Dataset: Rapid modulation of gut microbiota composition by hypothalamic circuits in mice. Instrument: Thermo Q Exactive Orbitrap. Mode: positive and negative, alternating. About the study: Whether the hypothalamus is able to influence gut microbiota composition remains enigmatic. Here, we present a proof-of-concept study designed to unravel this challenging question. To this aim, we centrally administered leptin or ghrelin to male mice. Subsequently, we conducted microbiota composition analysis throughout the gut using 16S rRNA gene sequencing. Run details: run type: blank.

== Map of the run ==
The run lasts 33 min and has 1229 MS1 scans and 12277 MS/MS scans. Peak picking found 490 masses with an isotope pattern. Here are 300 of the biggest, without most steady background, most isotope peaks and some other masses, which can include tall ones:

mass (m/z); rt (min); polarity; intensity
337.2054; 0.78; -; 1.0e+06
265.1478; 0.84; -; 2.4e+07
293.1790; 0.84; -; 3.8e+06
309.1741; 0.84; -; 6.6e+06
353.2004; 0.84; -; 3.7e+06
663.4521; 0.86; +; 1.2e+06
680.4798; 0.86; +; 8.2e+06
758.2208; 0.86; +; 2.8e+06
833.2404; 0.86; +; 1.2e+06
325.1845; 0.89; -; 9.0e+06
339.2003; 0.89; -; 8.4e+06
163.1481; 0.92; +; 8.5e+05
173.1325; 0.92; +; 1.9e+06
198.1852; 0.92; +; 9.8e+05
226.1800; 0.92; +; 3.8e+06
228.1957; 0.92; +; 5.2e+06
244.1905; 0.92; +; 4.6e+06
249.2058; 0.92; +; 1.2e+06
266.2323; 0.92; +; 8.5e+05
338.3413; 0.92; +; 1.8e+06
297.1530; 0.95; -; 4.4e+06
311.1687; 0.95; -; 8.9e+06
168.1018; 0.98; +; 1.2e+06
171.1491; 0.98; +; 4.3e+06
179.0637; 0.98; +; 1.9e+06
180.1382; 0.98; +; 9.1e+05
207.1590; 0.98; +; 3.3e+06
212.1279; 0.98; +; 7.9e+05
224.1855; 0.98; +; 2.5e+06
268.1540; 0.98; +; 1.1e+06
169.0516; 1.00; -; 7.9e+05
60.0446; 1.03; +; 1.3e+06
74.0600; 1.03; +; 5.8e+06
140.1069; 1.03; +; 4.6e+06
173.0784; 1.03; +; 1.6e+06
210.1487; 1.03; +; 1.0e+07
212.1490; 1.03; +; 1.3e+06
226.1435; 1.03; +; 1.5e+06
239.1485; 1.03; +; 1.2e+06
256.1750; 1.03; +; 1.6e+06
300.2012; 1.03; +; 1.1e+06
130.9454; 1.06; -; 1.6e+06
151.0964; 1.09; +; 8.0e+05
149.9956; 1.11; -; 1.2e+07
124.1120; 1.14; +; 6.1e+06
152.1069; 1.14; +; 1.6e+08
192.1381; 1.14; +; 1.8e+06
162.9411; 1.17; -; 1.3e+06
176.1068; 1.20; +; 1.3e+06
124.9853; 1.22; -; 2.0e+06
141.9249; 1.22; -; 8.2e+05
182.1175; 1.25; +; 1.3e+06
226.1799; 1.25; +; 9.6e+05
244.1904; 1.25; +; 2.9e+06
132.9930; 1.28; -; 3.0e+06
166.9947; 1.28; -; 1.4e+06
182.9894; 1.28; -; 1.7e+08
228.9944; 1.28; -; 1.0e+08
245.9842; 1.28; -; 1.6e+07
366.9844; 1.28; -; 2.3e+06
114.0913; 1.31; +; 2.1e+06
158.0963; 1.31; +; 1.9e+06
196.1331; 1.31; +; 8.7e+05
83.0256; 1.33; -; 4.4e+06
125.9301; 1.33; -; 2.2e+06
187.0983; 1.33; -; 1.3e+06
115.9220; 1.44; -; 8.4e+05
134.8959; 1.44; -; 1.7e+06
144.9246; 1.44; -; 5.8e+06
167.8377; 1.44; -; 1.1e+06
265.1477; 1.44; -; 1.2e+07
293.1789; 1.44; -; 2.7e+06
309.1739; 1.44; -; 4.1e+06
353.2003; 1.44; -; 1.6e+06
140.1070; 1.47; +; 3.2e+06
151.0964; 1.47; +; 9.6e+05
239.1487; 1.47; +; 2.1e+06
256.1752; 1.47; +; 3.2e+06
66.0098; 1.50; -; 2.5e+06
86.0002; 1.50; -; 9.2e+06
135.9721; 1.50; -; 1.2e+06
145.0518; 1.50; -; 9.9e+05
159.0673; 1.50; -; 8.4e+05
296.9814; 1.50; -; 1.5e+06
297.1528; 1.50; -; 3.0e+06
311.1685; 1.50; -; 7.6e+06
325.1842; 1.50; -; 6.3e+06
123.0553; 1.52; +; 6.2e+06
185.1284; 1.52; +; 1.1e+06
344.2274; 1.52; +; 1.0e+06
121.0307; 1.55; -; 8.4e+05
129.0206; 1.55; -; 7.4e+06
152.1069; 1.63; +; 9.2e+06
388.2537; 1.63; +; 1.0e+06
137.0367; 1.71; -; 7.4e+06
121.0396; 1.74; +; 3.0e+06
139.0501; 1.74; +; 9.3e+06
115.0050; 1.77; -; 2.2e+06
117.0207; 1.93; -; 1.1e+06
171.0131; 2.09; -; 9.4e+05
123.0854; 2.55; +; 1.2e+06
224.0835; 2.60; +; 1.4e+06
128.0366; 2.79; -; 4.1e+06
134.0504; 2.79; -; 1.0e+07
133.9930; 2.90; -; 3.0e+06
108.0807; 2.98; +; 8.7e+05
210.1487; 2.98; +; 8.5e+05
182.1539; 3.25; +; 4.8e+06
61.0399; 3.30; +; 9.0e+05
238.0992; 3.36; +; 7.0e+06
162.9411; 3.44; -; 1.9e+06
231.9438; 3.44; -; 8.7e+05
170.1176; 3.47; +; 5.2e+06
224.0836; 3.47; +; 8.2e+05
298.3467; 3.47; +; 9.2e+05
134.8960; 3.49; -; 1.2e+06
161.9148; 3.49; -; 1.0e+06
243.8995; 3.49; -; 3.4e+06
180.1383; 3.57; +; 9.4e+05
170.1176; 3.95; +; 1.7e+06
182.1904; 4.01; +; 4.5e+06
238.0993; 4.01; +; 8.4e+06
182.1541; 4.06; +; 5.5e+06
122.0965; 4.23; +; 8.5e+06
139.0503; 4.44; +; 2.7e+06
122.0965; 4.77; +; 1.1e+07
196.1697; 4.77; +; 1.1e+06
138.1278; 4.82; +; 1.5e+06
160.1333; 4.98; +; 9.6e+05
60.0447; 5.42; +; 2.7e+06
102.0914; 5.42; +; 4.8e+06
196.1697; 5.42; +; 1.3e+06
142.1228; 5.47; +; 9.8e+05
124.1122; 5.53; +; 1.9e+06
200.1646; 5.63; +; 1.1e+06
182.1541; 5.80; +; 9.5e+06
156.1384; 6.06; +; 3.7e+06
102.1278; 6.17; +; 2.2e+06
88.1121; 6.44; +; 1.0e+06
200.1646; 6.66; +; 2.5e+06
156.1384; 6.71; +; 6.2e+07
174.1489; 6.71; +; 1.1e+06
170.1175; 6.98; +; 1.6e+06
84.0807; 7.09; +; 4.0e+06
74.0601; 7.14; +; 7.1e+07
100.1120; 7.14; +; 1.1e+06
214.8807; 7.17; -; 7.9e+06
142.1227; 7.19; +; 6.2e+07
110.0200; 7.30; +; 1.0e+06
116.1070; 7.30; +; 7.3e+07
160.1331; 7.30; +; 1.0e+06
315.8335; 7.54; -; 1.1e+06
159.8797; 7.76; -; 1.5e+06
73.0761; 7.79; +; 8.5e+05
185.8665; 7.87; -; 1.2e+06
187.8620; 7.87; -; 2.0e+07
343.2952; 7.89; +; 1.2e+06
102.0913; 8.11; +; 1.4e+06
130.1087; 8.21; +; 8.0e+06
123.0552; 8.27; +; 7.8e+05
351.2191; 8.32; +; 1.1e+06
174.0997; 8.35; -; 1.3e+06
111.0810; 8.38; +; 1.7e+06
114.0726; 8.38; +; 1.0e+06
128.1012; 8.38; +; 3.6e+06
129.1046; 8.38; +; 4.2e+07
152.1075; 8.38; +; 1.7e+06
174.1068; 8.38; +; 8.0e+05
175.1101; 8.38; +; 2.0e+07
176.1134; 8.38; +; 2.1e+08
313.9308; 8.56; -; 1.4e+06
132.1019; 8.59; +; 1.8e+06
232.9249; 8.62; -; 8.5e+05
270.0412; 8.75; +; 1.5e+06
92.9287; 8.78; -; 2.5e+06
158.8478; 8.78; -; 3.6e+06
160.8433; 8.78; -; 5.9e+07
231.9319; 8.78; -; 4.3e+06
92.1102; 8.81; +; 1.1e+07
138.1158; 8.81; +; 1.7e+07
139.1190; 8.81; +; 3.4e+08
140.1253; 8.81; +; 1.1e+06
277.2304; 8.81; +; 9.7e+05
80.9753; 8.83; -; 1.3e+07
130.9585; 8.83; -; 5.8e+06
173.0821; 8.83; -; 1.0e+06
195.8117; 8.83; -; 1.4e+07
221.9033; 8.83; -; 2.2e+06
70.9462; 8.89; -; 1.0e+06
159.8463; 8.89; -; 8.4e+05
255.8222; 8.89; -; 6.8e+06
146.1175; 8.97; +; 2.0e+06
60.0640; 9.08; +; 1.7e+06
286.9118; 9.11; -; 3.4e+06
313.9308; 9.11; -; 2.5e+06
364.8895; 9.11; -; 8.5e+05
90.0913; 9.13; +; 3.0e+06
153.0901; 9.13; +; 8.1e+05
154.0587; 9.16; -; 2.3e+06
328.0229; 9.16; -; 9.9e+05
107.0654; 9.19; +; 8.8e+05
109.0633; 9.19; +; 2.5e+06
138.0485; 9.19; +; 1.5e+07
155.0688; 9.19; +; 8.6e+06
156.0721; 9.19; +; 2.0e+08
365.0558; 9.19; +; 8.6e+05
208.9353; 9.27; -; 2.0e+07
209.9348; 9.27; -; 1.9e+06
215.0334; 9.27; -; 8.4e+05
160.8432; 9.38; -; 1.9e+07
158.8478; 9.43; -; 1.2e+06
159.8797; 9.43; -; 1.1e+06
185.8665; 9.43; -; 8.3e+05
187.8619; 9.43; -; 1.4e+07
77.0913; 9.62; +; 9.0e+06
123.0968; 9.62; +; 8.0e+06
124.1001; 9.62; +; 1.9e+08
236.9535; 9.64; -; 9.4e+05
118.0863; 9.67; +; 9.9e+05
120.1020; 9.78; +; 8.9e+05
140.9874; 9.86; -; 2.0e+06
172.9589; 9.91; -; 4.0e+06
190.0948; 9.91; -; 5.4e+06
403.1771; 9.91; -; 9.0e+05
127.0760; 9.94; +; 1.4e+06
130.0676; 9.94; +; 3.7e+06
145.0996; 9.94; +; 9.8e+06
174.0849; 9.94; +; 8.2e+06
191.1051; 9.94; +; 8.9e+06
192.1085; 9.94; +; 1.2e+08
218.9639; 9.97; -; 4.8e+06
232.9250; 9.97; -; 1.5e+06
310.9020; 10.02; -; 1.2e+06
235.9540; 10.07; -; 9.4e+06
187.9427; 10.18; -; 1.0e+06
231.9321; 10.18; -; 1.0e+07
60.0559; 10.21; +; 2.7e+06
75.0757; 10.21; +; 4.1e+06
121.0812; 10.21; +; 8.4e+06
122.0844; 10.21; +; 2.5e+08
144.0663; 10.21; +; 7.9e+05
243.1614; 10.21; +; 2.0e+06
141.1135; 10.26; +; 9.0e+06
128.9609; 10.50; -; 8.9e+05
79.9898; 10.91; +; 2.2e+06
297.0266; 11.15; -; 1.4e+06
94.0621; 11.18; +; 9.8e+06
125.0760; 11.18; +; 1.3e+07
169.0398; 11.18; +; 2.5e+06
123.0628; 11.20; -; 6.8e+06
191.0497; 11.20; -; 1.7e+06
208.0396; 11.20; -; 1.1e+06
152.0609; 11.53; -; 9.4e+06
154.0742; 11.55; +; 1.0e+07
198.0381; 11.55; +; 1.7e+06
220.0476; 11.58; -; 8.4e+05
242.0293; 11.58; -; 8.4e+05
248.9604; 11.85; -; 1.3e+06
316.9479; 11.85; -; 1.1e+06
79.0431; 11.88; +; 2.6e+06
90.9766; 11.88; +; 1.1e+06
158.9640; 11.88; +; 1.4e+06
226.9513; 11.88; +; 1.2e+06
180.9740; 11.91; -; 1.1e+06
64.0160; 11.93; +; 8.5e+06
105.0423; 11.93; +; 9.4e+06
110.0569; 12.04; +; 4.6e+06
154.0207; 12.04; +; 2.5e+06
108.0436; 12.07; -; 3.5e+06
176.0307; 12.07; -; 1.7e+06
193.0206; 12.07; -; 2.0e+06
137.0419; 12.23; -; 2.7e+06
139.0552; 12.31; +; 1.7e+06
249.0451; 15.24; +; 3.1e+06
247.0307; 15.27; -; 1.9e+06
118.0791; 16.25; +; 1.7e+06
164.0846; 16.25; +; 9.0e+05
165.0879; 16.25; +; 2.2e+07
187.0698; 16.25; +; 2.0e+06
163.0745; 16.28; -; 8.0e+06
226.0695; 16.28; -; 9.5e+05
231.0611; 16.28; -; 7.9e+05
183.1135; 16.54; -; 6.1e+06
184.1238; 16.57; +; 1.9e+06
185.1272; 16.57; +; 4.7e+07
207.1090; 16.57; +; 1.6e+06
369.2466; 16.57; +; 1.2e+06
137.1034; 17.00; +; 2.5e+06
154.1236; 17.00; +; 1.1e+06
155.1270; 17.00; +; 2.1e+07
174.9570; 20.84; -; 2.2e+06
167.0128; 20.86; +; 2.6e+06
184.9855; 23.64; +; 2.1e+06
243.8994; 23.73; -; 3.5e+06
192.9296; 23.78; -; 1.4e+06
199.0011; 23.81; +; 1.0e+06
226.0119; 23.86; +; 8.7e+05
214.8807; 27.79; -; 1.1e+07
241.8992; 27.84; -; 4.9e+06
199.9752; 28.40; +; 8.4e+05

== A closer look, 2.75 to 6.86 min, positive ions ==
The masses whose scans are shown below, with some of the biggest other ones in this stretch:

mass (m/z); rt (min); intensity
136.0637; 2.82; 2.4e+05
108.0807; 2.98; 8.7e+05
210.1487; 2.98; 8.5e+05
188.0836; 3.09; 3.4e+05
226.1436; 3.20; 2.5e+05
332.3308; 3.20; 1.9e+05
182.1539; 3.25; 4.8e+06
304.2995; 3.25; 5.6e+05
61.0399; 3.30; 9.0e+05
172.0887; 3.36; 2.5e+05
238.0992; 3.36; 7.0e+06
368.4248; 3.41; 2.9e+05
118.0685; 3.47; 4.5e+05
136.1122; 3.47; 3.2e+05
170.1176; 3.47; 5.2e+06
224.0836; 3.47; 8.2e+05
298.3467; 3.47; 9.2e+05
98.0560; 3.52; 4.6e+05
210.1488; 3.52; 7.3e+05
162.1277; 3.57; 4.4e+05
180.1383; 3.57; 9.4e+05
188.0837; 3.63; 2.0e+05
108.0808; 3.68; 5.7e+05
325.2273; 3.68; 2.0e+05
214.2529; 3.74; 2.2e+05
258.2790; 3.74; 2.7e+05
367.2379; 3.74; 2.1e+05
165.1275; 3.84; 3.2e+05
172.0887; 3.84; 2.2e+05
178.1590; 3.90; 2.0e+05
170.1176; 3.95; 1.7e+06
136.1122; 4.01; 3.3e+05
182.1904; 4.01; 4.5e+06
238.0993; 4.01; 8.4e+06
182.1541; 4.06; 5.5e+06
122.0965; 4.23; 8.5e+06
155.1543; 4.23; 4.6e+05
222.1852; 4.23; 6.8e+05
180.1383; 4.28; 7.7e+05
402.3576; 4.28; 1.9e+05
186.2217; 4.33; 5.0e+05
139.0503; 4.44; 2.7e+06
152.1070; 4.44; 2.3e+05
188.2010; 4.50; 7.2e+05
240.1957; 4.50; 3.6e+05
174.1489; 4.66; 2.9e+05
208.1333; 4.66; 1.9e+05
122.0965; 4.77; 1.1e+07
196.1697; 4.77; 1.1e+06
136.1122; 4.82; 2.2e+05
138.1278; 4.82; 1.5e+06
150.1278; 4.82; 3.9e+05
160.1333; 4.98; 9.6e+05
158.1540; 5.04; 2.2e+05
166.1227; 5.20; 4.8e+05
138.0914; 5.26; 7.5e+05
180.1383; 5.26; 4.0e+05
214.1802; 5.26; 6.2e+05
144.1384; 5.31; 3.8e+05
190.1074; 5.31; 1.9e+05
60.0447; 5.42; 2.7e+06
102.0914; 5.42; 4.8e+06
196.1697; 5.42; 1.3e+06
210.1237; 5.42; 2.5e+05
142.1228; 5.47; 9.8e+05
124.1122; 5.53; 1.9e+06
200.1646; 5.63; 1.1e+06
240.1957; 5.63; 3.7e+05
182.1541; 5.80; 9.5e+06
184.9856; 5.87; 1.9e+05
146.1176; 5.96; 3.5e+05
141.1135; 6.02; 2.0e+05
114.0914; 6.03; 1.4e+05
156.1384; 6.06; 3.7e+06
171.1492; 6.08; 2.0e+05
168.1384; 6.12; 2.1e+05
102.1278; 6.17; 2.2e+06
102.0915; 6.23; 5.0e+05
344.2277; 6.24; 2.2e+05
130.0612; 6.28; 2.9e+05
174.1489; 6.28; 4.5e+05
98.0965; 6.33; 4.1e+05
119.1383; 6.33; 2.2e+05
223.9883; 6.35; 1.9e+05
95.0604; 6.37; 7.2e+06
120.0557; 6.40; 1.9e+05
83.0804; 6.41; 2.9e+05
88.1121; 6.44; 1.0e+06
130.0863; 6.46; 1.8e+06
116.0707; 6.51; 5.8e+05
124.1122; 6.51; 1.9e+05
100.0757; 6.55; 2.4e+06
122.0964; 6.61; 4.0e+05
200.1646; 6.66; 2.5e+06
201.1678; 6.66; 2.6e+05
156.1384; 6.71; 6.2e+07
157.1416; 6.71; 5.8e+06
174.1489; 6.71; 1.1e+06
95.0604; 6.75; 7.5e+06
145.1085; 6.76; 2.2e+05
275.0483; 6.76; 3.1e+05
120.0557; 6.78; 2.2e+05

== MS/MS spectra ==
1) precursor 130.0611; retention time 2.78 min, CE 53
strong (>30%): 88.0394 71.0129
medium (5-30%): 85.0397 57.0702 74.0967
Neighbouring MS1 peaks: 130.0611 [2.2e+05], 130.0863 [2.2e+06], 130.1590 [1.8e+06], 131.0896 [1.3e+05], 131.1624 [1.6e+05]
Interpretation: C4H8N3O2+; most likely C4H7N3O2 as [M+H]+. No structure assigned. Confidence 0.98.
Peak formulas, by exact mass:
71.0129 C3H3O2+ (CH5N3 lost)
85.0397 C3H5N2O+ (CH3NO lost)
88.0394 C3H6NO2+ (CH2N2 lost)

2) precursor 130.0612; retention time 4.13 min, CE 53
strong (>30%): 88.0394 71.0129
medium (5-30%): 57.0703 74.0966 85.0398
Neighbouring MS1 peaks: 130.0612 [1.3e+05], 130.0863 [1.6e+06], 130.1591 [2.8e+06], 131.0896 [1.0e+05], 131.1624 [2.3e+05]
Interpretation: C4H8N3O2+; most likely C4H7N3O2 as [M+H]+. No structure assigned. Confidence 0.98.
Peak formulas, by exact mass:
71.0129 C3H3O2+ (CH5N3 lost)
85.0398 C3H5N2O+ (CH3NO lost)
88.0394 C3H6NO2+ (CH2N2 lost)

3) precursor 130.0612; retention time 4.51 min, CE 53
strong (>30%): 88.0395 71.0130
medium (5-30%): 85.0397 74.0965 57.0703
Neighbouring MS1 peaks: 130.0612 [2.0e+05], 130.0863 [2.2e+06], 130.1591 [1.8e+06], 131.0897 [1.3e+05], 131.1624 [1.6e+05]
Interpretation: C4H8N3O2+; most likely C4H7N3O2 as [M+H]+. No structure assigned. Confidence 0.98.
Peak formulas, by exact mass:
71.0130 C3H3O2+ (CH5N3 lost)
85.0397 C3H5N2O+ (CH3NO lost)
88.0395 C3H6NO2+ (CH2N2 lost)

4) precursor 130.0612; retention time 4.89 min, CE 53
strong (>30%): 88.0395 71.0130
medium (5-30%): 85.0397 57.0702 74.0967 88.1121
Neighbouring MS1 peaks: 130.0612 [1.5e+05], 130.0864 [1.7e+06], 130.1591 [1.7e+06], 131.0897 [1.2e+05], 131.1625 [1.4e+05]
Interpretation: C4H8N3O2+; most likely C4H7N3O2 as [M+H]+. No structure assigned. Confidence 0.98.
Peak formulas, by exact mass:
71.0130 C3H3O2+ (CH5N3 lost)
85.0397 C3H5N2O+ (CH3NO lost)
88.0395 C3H6NO2+ (CH2N2 lost)

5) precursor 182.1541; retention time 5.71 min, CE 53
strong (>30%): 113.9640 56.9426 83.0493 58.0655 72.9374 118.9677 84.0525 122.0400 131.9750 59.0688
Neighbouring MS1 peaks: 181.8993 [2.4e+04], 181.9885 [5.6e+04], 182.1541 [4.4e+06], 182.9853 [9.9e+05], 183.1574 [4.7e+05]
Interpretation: Composition C11H20NO+; not identified further. A better scan would help confirm this. Some main peaks are unassigned, so the spectrum may be mixed.

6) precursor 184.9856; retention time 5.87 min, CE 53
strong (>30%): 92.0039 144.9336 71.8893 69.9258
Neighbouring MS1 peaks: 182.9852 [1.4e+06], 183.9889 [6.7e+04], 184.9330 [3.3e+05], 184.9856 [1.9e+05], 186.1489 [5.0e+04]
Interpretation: Likely inorganic or metal-containing ion. Confidence 0.65. The spectrum may be mixed.

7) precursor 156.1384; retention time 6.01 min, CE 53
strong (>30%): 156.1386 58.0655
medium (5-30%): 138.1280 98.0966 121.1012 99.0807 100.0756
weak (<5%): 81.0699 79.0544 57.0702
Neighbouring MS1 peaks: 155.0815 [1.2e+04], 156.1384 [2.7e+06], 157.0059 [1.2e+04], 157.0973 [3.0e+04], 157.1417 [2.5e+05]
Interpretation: C9H18NO+; most likely C9H17NO as [M+H]+. No structure assigned. Confidence 0.92.
Structure candidates for C9H17NO [M+H]+, most likely first:
Triacetonamine, CC1(C)CC(=O)CC(C)(C)N1 (0.20)
not listed (0.80)
Peak formulas, by exact mass:
57.0702 C4H9+ (C5H9NO lost)
58.0655 C3H8N+ (C6H10O lost)
79.0544 C6H7+
81.0699 C6H9+ (C3H9NO lost)
98.0966 C6H12N+ (C3H6O lost)
99.0807 C6H11O+ (C3H7N lost)
100.0756 C5H10NO+ (C4H8 lost)
121.1012 C9H13+ (H2O + NH3 lost)
138.1280 C9H16N+ (H2O lost)
156.1386 precursor

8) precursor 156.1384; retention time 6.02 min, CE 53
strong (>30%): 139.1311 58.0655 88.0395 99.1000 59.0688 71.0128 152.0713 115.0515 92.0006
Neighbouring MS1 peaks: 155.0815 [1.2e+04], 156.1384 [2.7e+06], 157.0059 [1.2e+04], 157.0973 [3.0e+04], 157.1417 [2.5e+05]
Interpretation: Composition C9H18NO+; not identified further. A better scan would help confirm this. Some main peaks are unassigned, so the spectrum may be mixed.

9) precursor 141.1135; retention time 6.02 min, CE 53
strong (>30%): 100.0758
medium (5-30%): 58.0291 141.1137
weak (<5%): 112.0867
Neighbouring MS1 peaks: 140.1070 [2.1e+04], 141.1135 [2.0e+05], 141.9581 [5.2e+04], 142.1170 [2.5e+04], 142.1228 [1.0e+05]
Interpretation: Composition C6H13N4+; not identified further.

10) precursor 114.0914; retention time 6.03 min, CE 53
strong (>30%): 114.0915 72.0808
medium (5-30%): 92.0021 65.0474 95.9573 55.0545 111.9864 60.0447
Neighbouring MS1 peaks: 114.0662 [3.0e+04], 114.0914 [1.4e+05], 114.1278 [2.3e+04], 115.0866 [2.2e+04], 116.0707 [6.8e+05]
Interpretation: Composition C6H12NO+; not identified further. A better scan would help confirm this.

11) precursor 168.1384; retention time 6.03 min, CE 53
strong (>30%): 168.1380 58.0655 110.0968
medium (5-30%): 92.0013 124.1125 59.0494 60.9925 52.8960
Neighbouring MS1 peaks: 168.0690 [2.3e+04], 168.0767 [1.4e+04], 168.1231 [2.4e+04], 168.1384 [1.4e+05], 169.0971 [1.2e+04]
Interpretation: Best ion formula, uncertain: C10H18NO+. Confidence 0.65.
Structure candidates, most likely first:
9,9-dimethyl-9-azoniabicyclo[3.3.1]nonan-3-one, C[N+]1(C)C2CCCC1CC(=O)C2 as [M]+ (0.10)
4-ethynyl-1,3,5-trimethylpiperidin-4-ol, C#CC1(O)C(C)CN(C)CC1C as [M+H]+ (0.06)
8-methyl-3-methylidene-1-oxa-8-azaspiro[4.5]decane, C=C1COC2(CCN(C)CC2)C1 as [M+H]+ (0.04)
not listed (0.80)
Peak formulas, by exact mass:
58.0655 C3H8N+
59.0494 C3H7O+
110.0968 C7H12N+ (C3H6O lost)
124.1125 C8H14N+ (C2H4O lost)
168.1380 precursor

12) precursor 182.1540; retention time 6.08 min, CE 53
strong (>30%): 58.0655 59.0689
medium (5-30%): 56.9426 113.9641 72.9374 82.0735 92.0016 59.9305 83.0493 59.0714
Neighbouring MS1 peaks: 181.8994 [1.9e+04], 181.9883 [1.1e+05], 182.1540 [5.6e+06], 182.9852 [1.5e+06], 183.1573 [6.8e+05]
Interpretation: C11H20NO+; most likely C11H19NO as [M+H]+. No structure assigned. Confidence 0.71.
Peak formulas, by exact mass:
58.0655 C3H8N+
83.0493 C5H7O+ (C6H13N lost)

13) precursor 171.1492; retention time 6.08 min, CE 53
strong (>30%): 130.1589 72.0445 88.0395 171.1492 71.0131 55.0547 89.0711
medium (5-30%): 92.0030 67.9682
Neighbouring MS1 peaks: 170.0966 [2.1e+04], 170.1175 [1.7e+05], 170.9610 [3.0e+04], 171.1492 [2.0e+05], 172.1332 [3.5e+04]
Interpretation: Composition C9H19N2O+; not identified further. A better scan would help confirm this. Some main peaks are unassigned, so the spectrum may be mixed.

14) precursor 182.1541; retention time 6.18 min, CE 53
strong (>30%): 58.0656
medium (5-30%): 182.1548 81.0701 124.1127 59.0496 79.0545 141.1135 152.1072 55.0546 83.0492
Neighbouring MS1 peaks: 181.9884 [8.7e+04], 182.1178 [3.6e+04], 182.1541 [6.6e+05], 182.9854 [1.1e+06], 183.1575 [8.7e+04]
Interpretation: Composition C11H20NO+; not identified further. Confidence 0.99.
Peak formulas, by exact mass:
55.0546 C4H7+
58.0656 C3H8N+
59.0496 C3H7O+
79.0545 C6H7+
81.0701 C6H9+
83.0492 C5H7O+ (C6H13N lost)
124.1127 C8H14N+ (C3H6O lost)
152.1072 C9H14NO+ (C2H6 lost)
182.1548 precursor

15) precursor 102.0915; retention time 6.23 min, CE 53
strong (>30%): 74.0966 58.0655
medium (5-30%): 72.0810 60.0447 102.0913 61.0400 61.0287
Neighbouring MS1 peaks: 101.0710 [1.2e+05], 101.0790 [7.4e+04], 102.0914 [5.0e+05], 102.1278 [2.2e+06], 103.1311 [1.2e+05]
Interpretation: Composition C5H12NO+; not identified further. Confidence 0.94.
Peak formulas, by exact mass:
58.0655 C3H8N+ (C2H4O lost)
60.0447 C2H6NO+ (C3H6 lost)
72.0810 C4H10N+ (CH2O lost)
74.0966 C4H12N+ (CO lost)
102.0913 precursor

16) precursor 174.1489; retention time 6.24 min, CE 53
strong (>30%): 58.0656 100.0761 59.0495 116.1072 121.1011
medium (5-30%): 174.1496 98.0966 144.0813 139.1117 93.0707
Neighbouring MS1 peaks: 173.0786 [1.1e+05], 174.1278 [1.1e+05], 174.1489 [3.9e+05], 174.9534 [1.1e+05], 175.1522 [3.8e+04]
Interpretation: Composition C9H20NO2+; not identified further. Confidence 0.99.
Peak formulas, by exact mass:
58.0656 C3H8N+
59.0495 C3H7O+
93.0707 C7H9+
98.0966 C6H12N+ (C3H8O2 lost)
100.0761 C5H10NO+ (C4H10O lost)
116.1072 C6H14NO+ (C3H6O lost)
121.1011 C9H13+ (2 H2O + NH3 lost)
139.1117 C9H15O+ (H2O + NH3 lost)
174.1496 precursor

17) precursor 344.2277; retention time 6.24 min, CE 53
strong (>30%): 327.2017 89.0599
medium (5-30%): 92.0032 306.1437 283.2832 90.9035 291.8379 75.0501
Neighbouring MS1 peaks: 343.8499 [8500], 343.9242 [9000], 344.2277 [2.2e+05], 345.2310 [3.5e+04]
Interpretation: Likely heptaethylene glycol, OCCOCCOCCOCCOCCOCCOCCO (C14H30O8, [M+NH4]+). A better scan would help confirm this. Confidence 0.88.
Structure candidates for C14H30O8 [M+NH4]+, most likely first:
heptaethylene glycol, OCCOCCOCCOCCOCCOCCOCCO (0.88)
not listed (0.12)
Peak formulas, by exact mass:
89.0599 C4H9O2+ (*CCOCCO)
327.2017 C14H31O8+ (NH3 lost)

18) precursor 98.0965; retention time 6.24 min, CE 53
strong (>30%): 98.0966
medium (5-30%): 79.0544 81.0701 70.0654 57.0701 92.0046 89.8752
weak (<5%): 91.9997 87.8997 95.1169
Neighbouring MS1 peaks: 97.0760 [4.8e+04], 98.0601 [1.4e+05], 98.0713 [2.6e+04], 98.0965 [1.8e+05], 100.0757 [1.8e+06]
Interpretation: Appears at about the same time as scan 16, whose fragments include this mass, so it may be a piece broken off in the ion source. Going by this scan only: Best ion formula, uncertain: C6H12N+. The spectrum may be mixed.

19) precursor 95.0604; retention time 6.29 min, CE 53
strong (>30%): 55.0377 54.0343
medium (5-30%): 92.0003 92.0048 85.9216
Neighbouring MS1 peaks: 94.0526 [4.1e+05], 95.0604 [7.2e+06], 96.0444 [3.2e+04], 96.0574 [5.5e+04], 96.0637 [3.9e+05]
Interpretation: Composition C5H7N2+; not identified further. Some main peaks are unassigned, so the spectrum may be mixed.

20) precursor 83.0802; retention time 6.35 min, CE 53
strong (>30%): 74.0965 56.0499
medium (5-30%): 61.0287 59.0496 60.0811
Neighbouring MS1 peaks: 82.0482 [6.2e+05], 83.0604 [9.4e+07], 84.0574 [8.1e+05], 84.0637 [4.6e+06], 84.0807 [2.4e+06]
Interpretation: No annotation. The spectrum may be mixed.

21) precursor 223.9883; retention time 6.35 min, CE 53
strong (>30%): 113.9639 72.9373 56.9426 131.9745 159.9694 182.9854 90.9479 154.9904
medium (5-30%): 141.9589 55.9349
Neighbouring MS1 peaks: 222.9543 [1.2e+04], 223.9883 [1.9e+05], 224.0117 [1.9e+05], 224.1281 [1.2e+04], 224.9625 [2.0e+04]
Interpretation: Likely inorganic or metal-containing ion. Confidence 0.80. The spectrum may be mixed.

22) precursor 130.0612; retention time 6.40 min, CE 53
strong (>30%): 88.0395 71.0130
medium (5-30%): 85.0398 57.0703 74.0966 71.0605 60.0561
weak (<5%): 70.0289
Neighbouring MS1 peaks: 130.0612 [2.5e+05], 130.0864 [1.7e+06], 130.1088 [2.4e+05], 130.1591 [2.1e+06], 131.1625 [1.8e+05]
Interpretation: C4H8N3O2+; most likely C4H7N3O2 as [M+H]+. No structure assigned. Confidence 0.97.
Peak formulas, by exact mass:
70.0289 C3H4NO+ (CH4N2O lost)
71.0130 C3H3O2+ (CH5N3 lost)
71.0605 C3H7N2+ (CHNO2 lost)
85.0398 C3H5N2O+ (CH3NO lost)
88.0395 C3H6NO2+ (CH2N2 lost)

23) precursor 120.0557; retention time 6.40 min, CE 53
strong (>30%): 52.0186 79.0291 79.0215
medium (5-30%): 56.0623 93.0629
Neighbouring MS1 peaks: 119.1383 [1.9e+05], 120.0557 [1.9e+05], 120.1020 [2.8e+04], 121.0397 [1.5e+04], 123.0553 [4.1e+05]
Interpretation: Composition C6H6N3+; not identified further. Confidence 0.91.
Peak formulas, by exact mass:
52.0186 C3H2N+ (C3H4N2 lost)
79.0291 C4H3N2+ (C2H3N lost)

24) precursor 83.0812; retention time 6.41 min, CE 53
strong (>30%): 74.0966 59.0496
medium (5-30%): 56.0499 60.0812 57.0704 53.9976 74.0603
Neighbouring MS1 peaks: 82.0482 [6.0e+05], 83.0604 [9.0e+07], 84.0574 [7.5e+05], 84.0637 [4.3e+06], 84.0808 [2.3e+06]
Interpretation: Not annotated. The spectrum may be mixed.

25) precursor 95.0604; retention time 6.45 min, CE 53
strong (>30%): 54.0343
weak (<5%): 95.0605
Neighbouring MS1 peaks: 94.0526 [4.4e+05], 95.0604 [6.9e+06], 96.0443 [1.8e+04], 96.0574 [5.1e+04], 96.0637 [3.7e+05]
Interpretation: Composition C5H7N2+; not identified further. Confidence 1.00.
Peak formulas, by exact mass:
54.0343 C3H4N+ (C2H3N lost)
95.0605 precursor

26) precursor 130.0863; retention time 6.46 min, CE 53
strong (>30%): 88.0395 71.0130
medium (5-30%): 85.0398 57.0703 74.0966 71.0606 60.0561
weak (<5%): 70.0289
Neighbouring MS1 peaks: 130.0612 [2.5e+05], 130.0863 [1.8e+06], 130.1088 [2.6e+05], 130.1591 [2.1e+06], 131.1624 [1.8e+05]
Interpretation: C6H12NO2+; most likely C6H11NO2 as [M+H]+. No structure assigned. Confidence 0.94.
Structure candidates for C6H11NO2 [M+H]+, most likely first:
CC(C)NC(=O)C=CO (in silico) (0.09)
3-propoxyprop-2-enamide, CCCOC=CC(N)=O (0.03)
3-hydroxy-N-propylprop-2-enamide, CCCNC(=O)C=CO (0.03)
not listed (0.85)
Peak formulas, by exact mass:
57.0703 C4H9+ (C2H3NO2 lost)
70.0289 C3H4NO+ (C3H8O lost)
71.0130 C3H3O2+ (C3H9N lost)
74.0966 C4H12N+ (C2O2 lost)
88.0395 C3H6NO2+ (C3H6 lost)

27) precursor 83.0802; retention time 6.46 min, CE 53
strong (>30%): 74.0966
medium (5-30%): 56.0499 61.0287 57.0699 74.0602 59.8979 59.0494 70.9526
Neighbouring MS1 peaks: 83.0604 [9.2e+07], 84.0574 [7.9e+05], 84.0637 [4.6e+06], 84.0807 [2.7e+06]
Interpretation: Unknown. The spectrum may be mixed.

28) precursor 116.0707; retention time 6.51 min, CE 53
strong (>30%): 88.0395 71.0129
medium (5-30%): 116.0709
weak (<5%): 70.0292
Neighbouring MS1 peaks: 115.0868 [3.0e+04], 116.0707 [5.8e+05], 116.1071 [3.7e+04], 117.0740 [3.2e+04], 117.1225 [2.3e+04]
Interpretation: C5H10NO2+; most likely C5H9NO2 as [M+H]+. No structure assigned. Confidence 0.94.
Peak formulas, by exact mass:
70.0292 C3H4NO+ (C2H6O lost)
71.0129 C3H3O2+ (C2H7N lost)
88.0395 C3H6NO2+ (C2H4 lost)
116.0709 precursor

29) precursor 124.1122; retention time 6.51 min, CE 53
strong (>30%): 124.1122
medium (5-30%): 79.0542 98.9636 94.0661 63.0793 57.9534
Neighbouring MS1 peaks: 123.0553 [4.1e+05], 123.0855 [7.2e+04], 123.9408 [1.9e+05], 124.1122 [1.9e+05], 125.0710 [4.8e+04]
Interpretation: Best ion formula, uncertain: C8H14N+. The spectrum may be mixed.

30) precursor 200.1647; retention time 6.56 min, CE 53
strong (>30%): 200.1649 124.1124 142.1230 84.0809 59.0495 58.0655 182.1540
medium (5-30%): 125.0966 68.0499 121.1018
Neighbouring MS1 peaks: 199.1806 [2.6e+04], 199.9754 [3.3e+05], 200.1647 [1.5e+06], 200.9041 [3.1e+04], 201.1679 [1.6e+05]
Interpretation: Best ion formula, uncertain: C11H22NO2+. Confidence 0.78.
Peak formulas, by exact mass:
58.0655 C3H8N+
59.0495 C3H7O+
68.0499 C4H6N+
84.0809 C5H10N+
121.1018 C9H13+
124.1124 C8H14N+ (C3H8O2 lost)
125.0966 C8H13O+ (C3H9NO lost)
142.1230 C8H16NO+ (C3H6O lost)
182.1540 C11H20NO+ (H2O lost)
200.1649 precursor

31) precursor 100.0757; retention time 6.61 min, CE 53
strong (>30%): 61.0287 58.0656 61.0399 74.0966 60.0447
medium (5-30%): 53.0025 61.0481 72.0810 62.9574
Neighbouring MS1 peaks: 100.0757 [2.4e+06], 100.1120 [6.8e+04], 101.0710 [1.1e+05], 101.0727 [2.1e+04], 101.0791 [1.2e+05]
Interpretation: Best ion formula, uncertain: C5H10NO+. Some main peaks are unassigned, so the spectrum may be mixed.

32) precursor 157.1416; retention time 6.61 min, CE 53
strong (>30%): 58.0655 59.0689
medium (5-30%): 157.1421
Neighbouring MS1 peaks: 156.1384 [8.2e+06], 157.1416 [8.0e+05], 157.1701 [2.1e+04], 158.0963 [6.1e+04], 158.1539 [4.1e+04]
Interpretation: Likely Triacetonamine, CC1(C)CC(=O)CC(C)(C)N1 (C9H17NO, [M+H]+). The selected precursor is its M+1 isotope peak. Confidence 0.80.

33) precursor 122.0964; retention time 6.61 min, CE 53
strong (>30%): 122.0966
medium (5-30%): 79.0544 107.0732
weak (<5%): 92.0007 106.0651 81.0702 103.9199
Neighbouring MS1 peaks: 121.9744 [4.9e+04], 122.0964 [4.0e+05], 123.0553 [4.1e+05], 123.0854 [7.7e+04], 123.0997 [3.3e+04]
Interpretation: Composition C8H12N+; not identified further. Confidence 1.00. Class: Pyridines and derivatives.
Peak formulas, by exact mass:
79.0544 C6H7+ (C2H5N lost)
81.0702 C6H9+ (C2H3N lost)
106.0651 C7H8N+ (CH4 lost)
107.0732 C7H9N+•
122.0966 precursor

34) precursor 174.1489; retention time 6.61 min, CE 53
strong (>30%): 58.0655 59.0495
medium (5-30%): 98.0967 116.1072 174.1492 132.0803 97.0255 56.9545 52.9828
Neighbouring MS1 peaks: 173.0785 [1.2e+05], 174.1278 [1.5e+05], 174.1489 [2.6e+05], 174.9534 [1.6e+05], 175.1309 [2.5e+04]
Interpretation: Composition C9H20NO2+; not identified further. Confidence 1.00.
Structure candidates for C9H21NO3 [M+H-H2O]+, most likely first:
Triisopropanolamine, CC(O)CN(CC(C)O)CC(C)O (0.26)
not listed (0.74)
Peak formulas, by exact mass:
58.0655 C3H8N+
59.0495 C3H7O+
98.0967 C6H12N+ (C3H8O2 lost)
116.1072 C6H14NO+ (C3H6O lost)
174.1492 precursor

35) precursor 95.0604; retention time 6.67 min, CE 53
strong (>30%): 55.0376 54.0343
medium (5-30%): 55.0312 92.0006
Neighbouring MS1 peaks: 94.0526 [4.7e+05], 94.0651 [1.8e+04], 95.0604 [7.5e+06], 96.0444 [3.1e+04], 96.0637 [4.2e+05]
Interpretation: Composition C5H7N2+; not identified further. Some main peaks are unassigned, so the spectrum may be mixed.

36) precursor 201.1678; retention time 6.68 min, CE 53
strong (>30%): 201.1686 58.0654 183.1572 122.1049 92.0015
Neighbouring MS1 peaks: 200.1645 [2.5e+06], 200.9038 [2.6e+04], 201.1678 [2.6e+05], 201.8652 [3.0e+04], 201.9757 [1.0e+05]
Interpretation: Best ion formula, uncertain: C11H22NO2+. The selected precursor is its M+1 isotope peak.

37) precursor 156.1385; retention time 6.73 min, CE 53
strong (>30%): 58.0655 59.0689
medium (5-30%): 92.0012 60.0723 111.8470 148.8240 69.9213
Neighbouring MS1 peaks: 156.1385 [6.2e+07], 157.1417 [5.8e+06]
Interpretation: C9H18NO+; most likely C9H19NO2 as [M+H-H2O]+. No structure assigned. This ion alone may not settle the call. Confidence 0.70.
Peak formulas, by exact mass:
58.0655 C3H8N+ (C6H10O lost)

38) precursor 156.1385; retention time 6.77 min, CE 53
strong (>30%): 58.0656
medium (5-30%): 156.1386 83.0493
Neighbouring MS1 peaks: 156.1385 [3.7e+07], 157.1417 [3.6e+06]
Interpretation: Likely Triacetonamine, CC1(C)CC(=O)CC(C)(C)N1 (C9H17NO, [M+H]+). Confidence 0.86. Class: Piperidines.
Structure candidates for C9H17NO [M+H]+, most likely first:
Triacetonamine, CC1(C)CC(=O)CC(C)(C)N1 (0.86)
not listed (0.14)
Peak formulas, by exact mass:
58.0656 C3H8N+ (C6H10O lost)
83.0493 C5H7O+ (C4H11N lost)
156.1386 precursor

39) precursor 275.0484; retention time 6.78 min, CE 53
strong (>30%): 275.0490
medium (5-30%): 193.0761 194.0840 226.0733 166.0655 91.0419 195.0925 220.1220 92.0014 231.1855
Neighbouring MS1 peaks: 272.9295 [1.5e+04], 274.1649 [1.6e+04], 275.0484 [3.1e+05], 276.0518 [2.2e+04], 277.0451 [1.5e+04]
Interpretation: Best structure, with high confidence: Ensulizole, O=S(=O)(O)c1ccc2nc(-c3ccccc3)[nH]c2c1 (C13H10N2O3S, [M+H]+). Confidence 0.98. Class: Benzimidazoles.
Structure candidates for C13H10N2O3S [M+H]+, most likely first:
Ensulizole, O=S(=O)(O)c1ccc2nc(-c3ccccc3)[nH]c2c1 (0.98)
not listed (0.02)
Peak formulas, by exact mass:
91.0419 C6H5N+•
92.0014 C4N2O+•
166.0655 C12H8N+
193.0761 C13H9N2+ (*c1ccc2nc(-c3ccccc3)[nH]c2c1)
194.0840 C13H10N2+•
195.0925 C13H11N2+ (*c1ccc2nc(-c3ccccc3)[nH]c2c1)
226.0733 C13H10N2O2+•
275.0490 precursor

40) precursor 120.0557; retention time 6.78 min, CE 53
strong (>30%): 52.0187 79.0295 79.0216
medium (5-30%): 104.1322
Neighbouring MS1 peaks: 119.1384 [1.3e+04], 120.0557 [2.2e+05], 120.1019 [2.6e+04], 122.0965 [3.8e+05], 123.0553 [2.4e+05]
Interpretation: Composition C6H6N3+; not identified further. Confidence 1.00.
Peak formulas, by exact mass:
52.0187 C3H2N+ (C3H4N2 lost)
79.0295 C4H3N2+ (C2H3N lost)

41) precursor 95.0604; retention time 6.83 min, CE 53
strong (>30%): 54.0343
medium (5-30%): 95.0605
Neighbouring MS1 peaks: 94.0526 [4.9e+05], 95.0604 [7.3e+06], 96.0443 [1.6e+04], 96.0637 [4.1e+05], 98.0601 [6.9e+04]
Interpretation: Composition C5H7N2+; not identified further. Confidence 1.00.
Peak formulas, by exact mass:
54.0343 C3H4N+ (C2H3N lost)
95.0605 precursor

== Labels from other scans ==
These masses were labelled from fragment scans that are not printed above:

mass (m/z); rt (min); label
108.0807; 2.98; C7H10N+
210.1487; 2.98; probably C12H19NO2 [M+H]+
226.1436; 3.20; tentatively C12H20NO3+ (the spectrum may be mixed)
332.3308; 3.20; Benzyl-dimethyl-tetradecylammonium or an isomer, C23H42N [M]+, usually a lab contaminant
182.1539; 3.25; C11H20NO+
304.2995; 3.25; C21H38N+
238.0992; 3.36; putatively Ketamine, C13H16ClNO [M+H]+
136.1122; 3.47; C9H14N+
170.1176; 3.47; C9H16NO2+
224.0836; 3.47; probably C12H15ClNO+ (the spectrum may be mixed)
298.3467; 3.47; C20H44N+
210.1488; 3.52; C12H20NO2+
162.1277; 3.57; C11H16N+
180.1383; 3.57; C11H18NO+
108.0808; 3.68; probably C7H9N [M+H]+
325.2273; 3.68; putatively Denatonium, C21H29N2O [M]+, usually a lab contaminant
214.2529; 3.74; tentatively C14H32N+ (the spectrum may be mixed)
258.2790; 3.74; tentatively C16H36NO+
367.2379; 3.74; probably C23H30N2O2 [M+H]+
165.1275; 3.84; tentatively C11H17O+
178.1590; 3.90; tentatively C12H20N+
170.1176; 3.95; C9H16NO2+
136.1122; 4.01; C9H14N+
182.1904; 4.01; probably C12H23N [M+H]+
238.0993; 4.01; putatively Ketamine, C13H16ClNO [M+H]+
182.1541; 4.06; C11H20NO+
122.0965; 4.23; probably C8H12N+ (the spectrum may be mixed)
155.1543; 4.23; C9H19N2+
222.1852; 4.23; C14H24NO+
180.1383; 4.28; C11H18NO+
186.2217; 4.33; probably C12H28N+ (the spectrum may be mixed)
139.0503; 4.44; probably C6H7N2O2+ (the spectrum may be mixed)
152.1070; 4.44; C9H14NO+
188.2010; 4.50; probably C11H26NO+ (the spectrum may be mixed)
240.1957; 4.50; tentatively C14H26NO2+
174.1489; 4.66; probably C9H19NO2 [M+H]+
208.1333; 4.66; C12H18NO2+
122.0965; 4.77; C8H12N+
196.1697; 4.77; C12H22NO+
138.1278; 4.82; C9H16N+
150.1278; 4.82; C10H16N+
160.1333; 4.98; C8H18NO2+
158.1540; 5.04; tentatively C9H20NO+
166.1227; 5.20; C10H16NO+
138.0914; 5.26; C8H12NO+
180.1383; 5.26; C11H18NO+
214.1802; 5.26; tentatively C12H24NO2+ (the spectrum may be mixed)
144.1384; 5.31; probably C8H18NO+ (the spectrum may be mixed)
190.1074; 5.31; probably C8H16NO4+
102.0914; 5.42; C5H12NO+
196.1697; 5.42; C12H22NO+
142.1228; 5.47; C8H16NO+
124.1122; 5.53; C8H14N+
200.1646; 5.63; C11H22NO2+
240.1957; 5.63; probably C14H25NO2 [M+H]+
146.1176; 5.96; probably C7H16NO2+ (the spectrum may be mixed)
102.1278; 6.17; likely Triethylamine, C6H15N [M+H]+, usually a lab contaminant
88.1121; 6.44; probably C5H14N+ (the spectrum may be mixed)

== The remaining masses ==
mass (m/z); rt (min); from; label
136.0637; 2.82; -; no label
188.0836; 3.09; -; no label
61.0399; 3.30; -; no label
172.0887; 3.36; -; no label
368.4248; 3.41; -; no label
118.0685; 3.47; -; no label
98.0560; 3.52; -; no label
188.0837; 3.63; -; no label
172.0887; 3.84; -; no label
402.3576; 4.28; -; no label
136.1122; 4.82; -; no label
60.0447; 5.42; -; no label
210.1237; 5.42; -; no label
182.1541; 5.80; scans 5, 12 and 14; probably C11H19NO [M+H]+
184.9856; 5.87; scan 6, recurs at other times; probably an inorganic or metal-containing ion (perhaps background, or a peak's tail)
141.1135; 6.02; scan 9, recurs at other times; probably C6H13N4+ (perhaps background, or a peak's tail)
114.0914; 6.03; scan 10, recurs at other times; probably C6H12NO+ (perhaps background, or a peak's tail)
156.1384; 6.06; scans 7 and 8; probably C9H17NO [M+H]+
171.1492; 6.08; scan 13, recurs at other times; probably C9H19N2O+ (the spectrum may be mixed) (perhaps background, or a peak's tail)
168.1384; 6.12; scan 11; tentatively C10H18NO+
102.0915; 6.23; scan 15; C5H12NO+
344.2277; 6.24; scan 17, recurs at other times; likely heptaethylene glycol, C14H30O8 [M+NH4]+, usually a lab contaminant (perhaps background, or a peak's tail)
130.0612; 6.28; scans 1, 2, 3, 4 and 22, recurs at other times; probably C4H7N3O2 [M+H]+ (perhaps background, or a peak's tail)
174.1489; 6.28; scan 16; C9H20NO2+
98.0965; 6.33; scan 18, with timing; C6H12N+, probably an in-source fragment of the molecule that gives 174.1489 (C9H20NO2+)
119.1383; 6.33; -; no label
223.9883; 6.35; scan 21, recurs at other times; probably an inorganic or metal-containing ion (perhaps background, or a peak's tail)
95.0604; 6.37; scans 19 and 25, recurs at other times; probably C5H7N2+ (the spectrum may be mixed) (perhaps background, or a peak's tail)
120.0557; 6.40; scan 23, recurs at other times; C6H6N3+ (perhaps background, or a peak's tail)
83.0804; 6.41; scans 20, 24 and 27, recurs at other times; no label (perhaps background, or a peak's tail)
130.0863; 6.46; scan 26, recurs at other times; probably C6H11NO2 [M+H]+ (perhaps background, or a peak's tail)
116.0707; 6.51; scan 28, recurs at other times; probably C5H9NO2 [M+H]+ (perhaps background, or a peak's tail)
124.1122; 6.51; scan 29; tentatively C8H14N+ (the spectrum may be mixed)
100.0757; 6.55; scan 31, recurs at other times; tentatively C5H10NO+ (the spectrum may be mixed) (perhaps background, or a peak's tail)
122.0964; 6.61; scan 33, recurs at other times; C8H12N+ (perhaps background, or a peak's tail)
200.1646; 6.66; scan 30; tentatively C11H22NO2+
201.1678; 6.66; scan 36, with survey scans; probably an isotope peak of 200.1646
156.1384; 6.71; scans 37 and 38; likely Triacetonamine, C9H17NO [M+H]+, usually a lab contaminant
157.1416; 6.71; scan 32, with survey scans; probably an isotope peak of 156.1384
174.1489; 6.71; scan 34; C9H20NO2+
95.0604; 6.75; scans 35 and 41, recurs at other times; probably C5H7N2+ (the spectrum may be mixed) (perhaps background, or a peak's tail)
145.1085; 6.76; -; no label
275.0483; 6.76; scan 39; Ensulizole, C13H10N2O3S [M+H]+, usually a lab contaminant
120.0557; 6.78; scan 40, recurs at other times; C6H6N3+ (perhaps background, or a peak's tail)